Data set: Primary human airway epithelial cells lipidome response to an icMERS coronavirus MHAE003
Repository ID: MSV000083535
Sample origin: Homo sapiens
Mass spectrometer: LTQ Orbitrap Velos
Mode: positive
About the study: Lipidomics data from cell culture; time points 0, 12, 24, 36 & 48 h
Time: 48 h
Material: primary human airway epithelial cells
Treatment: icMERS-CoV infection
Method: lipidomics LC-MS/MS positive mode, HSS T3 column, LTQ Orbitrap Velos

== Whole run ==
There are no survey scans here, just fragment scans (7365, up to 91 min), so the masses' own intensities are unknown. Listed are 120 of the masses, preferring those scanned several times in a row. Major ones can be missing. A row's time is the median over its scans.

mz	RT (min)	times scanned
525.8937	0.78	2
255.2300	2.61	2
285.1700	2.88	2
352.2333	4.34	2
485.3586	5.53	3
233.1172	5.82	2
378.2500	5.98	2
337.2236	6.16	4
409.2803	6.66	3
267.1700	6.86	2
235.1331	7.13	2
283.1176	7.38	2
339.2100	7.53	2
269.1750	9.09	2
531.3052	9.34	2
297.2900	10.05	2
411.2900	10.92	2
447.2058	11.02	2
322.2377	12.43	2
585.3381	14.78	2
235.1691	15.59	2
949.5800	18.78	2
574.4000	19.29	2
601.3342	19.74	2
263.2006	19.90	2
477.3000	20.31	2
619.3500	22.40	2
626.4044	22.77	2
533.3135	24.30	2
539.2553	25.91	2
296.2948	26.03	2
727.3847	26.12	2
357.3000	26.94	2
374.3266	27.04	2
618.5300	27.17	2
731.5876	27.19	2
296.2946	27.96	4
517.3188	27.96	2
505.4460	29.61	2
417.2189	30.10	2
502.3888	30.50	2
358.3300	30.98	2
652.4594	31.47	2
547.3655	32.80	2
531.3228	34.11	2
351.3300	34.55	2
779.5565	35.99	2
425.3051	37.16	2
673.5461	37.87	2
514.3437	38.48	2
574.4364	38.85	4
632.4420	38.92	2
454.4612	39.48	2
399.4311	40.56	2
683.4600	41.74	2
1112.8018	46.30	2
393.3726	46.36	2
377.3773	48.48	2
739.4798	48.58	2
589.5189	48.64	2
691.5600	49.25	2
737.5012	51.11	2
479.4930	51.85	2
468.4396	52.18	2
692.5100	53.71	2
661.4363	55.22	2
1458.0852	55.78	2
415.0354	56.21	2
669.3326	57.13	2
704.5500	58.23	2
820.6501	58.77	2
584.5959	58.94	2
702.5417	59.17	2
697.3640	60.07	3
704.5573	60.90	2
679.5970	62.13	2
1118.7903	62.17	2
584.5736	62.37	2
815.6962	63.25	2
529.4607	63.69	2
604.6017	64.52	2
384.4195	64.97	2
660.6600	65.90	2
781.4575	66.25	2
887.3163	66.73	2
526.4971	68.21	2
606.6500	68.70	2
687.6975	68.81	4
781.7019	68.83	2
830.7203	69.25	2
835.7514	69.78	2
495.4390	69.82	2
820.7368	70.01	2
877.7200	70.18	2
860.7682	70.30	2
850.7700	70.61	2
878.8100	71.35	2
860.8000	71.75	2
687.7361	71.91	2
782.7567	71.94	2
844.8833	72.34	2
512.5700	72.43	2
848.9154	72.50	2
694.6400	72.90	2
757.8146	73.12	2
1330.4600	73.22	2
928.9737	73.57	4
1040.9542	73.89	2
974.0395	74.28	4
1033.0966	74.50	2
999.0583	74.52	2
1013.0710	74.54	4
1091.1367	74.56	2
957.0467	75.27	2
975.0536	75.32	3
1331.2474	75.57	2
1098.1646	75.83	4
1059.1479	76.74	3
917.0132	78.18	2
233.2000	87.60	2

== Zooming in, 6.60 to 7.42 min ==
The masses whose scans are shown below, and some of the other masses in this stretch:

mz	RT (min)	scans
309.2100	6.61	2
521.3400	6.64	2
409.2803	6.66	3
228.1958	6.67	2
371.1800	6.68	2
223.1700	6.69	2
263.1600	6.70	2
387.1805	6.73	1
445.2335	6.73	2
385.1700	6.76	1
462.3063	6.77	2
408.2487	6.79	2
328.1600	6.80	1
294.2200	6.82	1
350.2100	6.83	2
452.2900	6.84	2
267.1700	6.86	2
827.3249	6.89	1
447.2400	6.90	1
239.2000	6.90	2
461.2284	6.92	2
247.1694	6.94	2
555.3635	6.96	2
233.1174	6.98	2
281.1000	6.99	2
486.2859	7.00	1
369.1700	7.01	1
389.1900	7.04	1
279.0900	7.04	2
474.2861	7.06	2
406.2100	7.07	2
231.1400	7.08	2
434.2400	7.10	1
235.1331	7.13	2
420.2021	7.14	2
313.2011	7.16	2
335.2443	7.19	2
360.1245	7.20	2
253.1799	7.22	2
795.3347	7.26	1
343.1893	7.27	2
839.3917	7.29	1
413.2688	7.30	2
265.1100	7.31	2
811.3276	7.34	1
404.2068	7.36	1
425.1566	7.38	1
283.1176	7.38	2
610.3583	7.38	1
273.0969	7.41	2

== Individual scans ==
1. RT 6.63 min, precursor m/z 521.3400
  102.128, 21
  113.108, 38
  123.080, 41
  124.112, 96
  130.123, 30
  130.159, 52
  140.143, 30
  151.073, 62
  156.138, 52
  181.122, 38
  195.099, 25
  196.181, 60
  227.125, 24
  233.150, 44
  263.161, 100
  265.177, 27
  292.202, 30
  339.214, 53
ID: Small ions: 140.143 C9H18N+, 130.159 C8H20N+, 124.112 C8H14N+, 113.108 C6H13N2+, 102.128 C6H16N+. Formula: undetermined. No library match.

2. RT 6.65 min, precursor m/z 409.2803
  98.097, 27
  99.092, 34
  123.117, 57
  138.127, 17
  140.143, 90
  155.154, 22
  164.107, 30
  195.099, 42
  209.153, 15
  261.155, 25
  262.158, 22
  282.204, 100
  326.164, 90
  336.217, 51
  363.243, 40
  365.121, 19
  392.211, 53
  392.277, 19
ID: Small ions: 155.154 C9H19N2+, 140.143 C9H18N+, 138.127 C9H16N+, 123.117 C9H15+, 99.092 C5H11N2+, 98.097 C6H12N+. Formula: undetermined. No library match.

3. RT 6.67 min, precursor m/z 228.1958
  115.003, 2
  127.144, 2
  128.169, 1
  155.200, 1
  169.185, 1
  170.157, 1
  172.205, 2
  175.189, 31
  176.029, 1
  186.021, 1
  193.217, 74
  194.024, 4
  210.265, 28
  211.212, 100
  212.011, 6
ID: Composition C13H26NO2+; not identified further. A better scan would help confirm this. Much of the strong signal is not assigned to this ion.

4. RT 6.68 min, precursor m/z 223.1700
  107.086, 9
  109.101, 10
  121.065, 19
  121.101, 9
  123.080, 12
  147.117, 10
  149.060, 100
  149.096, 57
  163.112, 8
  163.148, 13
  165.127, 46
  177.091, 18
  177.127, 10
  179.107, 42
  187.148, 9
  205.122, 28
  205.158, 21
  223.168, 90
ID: Ion C14H23O2+, likely [M+H]+ of C14H22O2; structure open.
Peaks:
- 223.168: C14H23O2+ (precursor)
- 205.158: C14H21O+
- 187.148: C14H19+
- 179.107: C11H15O2+
- 177.127: C12H17O+
- 165.127: C11H17O+
- 163.148: C12H19+
- 163.112: C11H15O+
- 149.096: C10H13O+
- 147.117: C11H15+
- 123.080: C8H11O+
- 121.101: C9H13+
- 121.065: C8H9O+
- 109.101: C8H13+
- 107.086: C8H11+

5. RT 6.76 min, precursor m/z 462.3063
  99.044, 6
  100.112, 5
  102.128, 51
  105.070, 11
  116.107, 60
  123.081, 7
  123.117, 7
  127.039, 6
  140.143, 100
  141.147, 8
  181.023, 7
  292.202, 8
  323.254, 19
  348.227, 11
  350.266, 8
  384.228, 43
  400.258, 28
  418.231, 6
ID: Small ions: 140.143 C9H18N+, 123.117 C9H15+, 105.070 C8H9+, 102.128 C6H16N+. Formula: undetermined. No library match.

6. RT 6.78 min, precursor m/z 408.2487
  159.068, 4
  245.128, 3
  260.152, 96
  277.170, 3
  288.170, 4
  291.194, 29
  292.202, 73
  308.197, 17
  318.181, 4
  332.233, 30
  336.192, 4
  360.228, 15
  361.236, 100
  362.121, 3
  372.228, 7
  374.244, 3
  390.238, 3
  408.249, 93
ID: Tentative formulas, best first: C21H34N3O5+ 0.70. If right, neutral C21H33N3O5, [M+H]+. Under C21H34N3O5+: fragments: 372.228 C21H30N3O3+, 360.228 C20H30N3O3+, 336.192 C17H26N3O4+, 332.233 C19H30N3O2+, 318.181 C17H24N3O3+, 308.197 C16H26N3O3+, 292.202 C16H26N3O2+, 288.170 C16H22N3O2+. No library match.

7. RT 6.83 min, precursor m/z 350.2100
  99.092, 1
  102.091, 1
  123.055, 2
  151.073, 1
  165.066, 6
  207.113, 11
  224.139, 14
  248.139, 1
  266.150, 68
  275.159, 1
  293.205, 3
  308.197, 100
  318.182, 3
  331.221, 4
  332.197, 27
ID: Ion C18H28N3O4+, likely [M+H]+ of C18H27N3O4; structure open.
Peaks:
- 332.197: C18H26N3O3+
- 308.197: C16H26N3O3+
- 266.150: C13H20N3O3+
- 224.139: C11H18N3O2+
- 207.113: C11H15N2O2+
- 165.066: C8H9N2O2+

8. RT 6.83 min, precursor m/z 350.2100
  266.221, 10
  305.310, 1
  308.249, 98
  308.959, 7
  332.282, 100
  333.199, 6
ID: Tentative composition C23H28NO2+. A better scan would help confirm this. Much of the strong signal is not assigned to this ion.

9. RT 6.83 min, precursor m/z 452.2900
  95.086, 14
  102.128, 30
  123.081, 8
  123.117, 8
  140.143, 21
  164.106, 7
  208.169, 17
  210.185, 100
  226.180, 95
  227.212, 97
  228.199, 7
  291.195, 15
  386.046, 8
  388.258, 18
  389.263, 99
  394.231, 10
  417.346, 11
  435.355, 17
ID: Tentative composition C27H38N3O3+. A better scan would help confirm this.
Peaks:
- 388.258: C22H34N3O3+
- 291.195: C18H27O3+
- 227.212: C13H27N2O+
- 226.180: C13H24NO2+
- 210.185: C13H24NO+
- 208.169: C13H22NO+
- 164.106: C10H14NO+
- 140.143: C9H18N+
- 123.117: C9H15+
- 123.081: C8H11O+
- 102.128: C6H16N+
- 95.086: C7H11+

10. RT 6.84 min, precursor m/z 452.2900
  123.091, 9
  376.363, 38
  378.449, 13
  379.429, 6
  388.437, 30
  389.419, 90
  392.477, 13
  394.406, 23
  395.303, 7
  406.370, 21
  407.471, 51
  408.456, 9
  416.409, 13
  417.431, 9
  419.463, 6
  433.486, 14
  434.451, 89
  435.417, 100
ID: Tentative composition C27H38N3O3+. A better scan would help confirm this. Much of the strong signal is not assigned to this ion.

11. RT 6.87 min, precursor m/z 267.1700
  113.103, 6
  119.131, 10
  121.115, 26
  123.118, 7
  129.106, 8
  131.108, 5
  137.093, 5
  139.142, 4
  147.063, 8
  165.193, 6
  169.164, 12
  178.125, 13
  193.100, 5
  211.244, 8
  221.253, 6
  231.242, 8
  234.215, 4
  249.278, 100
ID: Tentative composition C14H23N2O3+. A better scan would help confirm this. Much of the strong signal is not assigned to this ion.

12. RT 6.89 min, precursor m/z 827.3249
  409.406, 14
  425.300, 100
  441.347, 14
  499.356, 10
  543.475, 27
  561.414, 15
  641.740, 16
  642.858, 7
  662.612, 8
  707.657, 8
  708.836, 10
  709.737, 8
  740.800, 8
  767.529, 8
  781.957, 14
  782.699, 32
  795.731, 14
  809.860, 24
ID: Tentative composition C44H52NaO14+.

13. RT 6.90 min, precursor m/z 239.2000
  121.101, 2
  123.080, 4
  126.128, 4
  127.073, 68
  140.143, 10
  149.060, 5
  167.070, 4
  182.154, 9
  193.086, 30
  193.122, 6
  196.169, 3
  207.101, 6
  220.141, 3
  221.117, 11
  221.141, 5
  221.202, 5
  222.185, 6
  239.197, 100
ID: Formula: undetermined. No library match.

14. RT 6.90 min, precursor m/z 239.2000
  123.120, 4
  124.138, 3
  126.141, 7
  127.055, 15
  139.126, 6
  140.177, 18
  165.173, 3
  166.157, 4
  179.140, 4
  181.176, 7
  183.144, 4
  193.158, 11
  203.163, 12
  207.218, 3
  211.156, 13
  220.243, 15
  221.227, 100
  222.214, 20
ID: Tentative composition C15H27O2+. Much of the strong signal is not assigned to this ion.

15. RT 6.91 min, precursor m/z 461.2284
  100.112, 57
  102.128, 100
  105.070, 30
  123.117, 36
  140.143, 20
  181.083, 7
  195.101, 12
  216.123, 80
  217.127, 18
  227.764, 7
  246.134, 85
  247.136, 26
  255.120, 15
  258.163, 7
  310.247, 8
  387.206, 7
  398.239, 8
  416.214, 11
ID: Small ions: 140.143 C9H18N+, 123.117 C9H15+, 105.070 C8H9+, 102.128 C6H16N+, 100.112 C6H14N+. Formula: undetermined. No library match.

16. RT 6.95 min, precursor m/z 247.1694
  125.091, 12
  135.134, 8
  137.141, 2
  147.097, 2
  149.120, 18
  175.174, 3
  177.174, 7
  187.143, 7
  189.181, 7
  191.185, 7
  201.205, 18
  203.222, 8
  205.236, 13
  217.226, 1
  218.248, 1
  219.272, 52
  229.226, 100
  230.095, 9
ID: Tentative composition C16H23O2+. A better scan would help confirm this. Much of the strong signal is not assigned to this ion.

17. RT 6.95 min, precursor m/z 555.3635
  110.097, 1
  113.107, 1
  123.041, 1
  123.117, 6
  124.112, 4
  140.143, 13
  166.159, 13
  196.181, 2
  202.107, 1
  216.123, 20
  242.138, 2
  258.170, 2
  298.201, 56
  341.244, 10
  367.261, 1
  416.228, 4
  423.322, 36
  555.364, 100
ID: Neutral losses: C5H8O4 to 423.322. Small ions: 166.159 C11H20N+, 140.143 C9H18N+, 124.112 C8H14N+, 123.117 C9H15+. Tentative formulas, best first: C29H51N2O8+ 0.29. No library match.

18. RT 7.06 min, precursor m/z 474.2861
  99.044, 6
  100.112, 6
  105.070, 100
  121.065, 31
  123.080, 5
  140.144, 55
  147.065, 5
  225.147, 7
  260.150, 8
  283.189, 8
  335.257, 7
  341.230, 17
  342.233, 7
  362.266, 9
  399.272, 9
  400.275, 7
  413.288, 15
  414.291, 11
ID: Small ions: 140.144 C9H18N+, 105.070 C8H9+, 100.112 C6H14N+. Formula: undetermined. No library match.

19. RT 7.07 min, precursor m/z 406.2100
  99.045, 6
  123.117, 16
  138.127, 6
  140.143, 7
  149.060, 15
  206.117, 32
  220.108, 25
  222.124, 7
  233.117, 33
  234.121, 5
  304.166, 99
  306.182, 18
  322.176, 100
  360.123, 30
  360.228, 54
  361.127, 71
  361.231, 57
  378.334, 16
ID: Small ions: 140.143 C9H18N+, 138.127 C9H16N+, 123.117 C9H15+, 99.045 C5H7O2+. Formula: undetermined. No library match.

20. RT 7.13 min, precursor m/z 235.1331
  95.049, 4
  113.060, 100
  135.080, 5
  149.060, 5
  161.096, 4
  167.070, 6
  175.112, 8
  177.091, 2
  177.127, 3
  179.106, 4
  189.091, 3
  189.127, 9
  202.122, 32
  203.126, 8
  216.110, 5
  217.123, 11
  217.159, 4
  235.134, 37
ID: Ion C14H19O3+, likely [M+H]+ of C14H18O3; structure open.
Peaks:
- 235.134: C14H19O3+ (precursor)
- 217.123: C14H17O2+
- 189.127: C13H17O+
- 175.112: C12H15O+
- 167.070: C9H11O3+
- 149.060: C9H9O2+
- 135.080: C9H11O+
- 113.060: C6H9O2+

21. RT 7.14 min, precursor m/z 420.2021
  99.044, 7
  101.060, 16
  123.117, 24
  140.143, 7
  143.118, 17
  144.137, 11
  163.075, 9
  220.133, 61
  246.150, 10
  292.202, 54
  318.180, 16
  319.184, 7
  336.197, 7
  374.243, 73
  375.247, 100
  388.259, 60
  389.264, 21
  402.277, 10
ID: Small ions: 140.143 C9H18N+, 123.117 C9H15+. Formula: undetermined. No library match.

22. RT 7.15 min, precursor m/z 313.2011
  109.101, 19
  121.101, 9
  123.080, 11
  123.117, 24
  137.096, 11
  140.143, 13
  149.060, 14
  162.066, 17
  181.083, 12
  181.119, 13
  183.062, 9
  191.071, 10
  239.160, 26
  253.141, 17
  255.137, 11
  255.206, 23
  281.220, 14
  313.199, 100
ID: Tentative composition C17H29O5+.

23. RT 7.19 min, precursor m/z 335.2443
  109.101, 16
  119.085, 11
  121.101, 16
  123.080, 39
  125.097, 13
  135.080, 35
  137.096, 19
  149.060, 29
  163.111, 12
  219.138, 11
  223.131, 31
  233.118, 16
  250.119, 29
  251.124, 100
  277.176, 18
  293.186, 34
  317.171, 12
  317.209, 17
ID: Small ions: 125.097 C8H13O+, 121.101 C9H13+, 119.085 C9H11+, 109.101 C8H13+. Formula: undetermined. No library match.

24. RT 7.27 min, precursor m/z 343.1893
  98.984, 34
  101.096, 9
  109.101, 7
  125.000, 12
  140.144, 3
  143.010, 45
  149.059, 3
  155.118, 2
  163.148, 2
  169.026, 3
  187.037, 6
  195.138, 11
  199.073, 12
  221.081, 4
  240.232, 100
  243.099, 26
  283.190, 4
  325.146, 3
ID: Ion C14H32O7P+, likely [M+H]+ of C14H31O7P; structure open. A better scan would help confirm this.
Peaks:
- 243.099: C8H20O6P+
- 199.073: C6H16O5P+
- 195.138: C12H19O2+
- 187.037: C4H12O6P+
- 143.010: C2H8O5P+
- 125.000: C2H6O4P+
- 109.101: C8H13+
- 101.096: C6H13O+
- 98.984: H4O4P+
Structure candidates for C14H31O7P [M+H]+, most likely first:
- bis(2-butoxyethyl) 2-hydroxyethyl phosphate, CCCCOCCOP(=O)(OCCO)OCCOCCCC, p=39%
- CCCCOCCOCCOP(=O)(O)OCCOCCCC (in silico), p=3%
- none of these, p=58%

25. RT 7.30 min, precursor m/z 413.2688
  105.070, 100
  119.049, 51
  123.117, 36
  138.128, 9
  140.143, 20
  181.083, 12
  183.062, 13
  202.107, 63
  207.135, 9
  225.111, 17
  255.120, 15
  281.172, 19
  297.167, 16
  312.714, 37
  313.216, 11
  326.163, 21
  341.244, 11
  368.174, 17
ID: Small ions: 140.143 C9H18N+, 138.128 C9H16N+, 123.117 C9H15+, 105.070 C8H9+. Formula: undetermined. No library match.

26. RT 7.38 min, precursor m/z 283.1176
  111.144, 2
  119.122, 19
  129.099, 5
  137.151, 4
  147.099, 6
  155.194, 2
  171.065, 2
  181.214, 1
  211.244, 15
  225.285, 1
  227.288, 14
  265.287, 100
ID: Tentative composition C14H19O6+. A better scan would help confirm this. Much of the strong signal is not assigned to this ion.

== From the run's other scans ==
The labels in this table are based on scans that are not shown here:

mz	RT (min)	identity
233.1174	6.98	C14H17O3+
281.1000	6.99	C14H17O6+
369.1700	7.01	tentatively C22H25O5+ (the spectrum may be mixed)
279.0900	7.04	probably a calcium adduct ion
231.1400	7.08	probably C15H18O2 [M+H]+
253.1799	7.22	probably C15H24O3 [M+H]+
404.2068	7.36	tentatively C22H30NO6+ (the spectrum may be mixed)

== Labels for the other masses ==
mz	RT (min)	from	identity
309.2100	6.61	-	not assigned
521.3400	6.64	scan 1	not assigned
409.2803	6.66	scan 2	not assigned
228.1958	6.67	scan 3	probably C13H26NO2+ (the spectrum may be mixed)
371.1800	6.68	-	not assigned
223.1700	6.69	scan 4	probably C14H22O2 [M+H]+
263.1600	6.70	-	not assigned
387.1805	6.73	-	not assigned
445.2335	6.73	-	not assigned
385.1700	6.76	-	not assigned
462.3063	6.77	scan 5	not assigned
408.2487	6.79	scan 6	not assigned
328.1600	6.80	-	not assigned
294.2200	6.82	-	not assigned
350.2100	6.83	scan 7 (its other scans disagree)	probably C18H27N3O4 [M+H]+
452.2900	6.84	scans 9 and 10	tentatively C27H38N3O3+
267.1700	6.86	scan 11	tentatively C14H23N2O3+ (the spectrum may be mixed)
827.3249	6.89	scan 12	tentatively C44H52NaO14+
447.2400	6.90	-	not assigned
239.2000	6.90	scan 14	tentatively C15H27O2+ (the spectrum may be mixed)
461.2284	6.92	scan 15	not assigned
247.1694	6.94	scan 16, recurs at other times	tentatively C16H23O2+ (the spectrum may be mixed) (perhaps background, or a peak's tail)
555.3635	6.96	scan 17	not assigned
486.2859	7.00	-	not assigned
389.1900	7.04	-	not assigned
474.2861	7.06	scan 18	not assigned
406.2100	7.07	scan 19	not assigned
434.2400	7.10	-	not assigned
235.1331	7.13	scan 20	probably C14H18O3 [M+H]+
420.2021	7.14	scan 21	not assigned
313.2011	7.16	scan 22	tentatively C17H29O5+
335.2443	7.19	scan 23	not assigned
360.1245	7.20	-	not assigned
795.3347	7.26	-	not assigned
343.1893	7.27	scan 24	probably C14H31O7P [M+H]+
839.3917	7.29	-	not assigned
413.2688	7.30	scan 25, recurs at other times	not assigned (perhaps background, or a peak's tail)
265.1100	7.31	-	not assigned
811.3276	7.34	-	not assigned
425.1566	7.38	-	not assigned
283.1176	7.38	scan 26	tentatively C14H19O6+ (the spectrum may be mixed)
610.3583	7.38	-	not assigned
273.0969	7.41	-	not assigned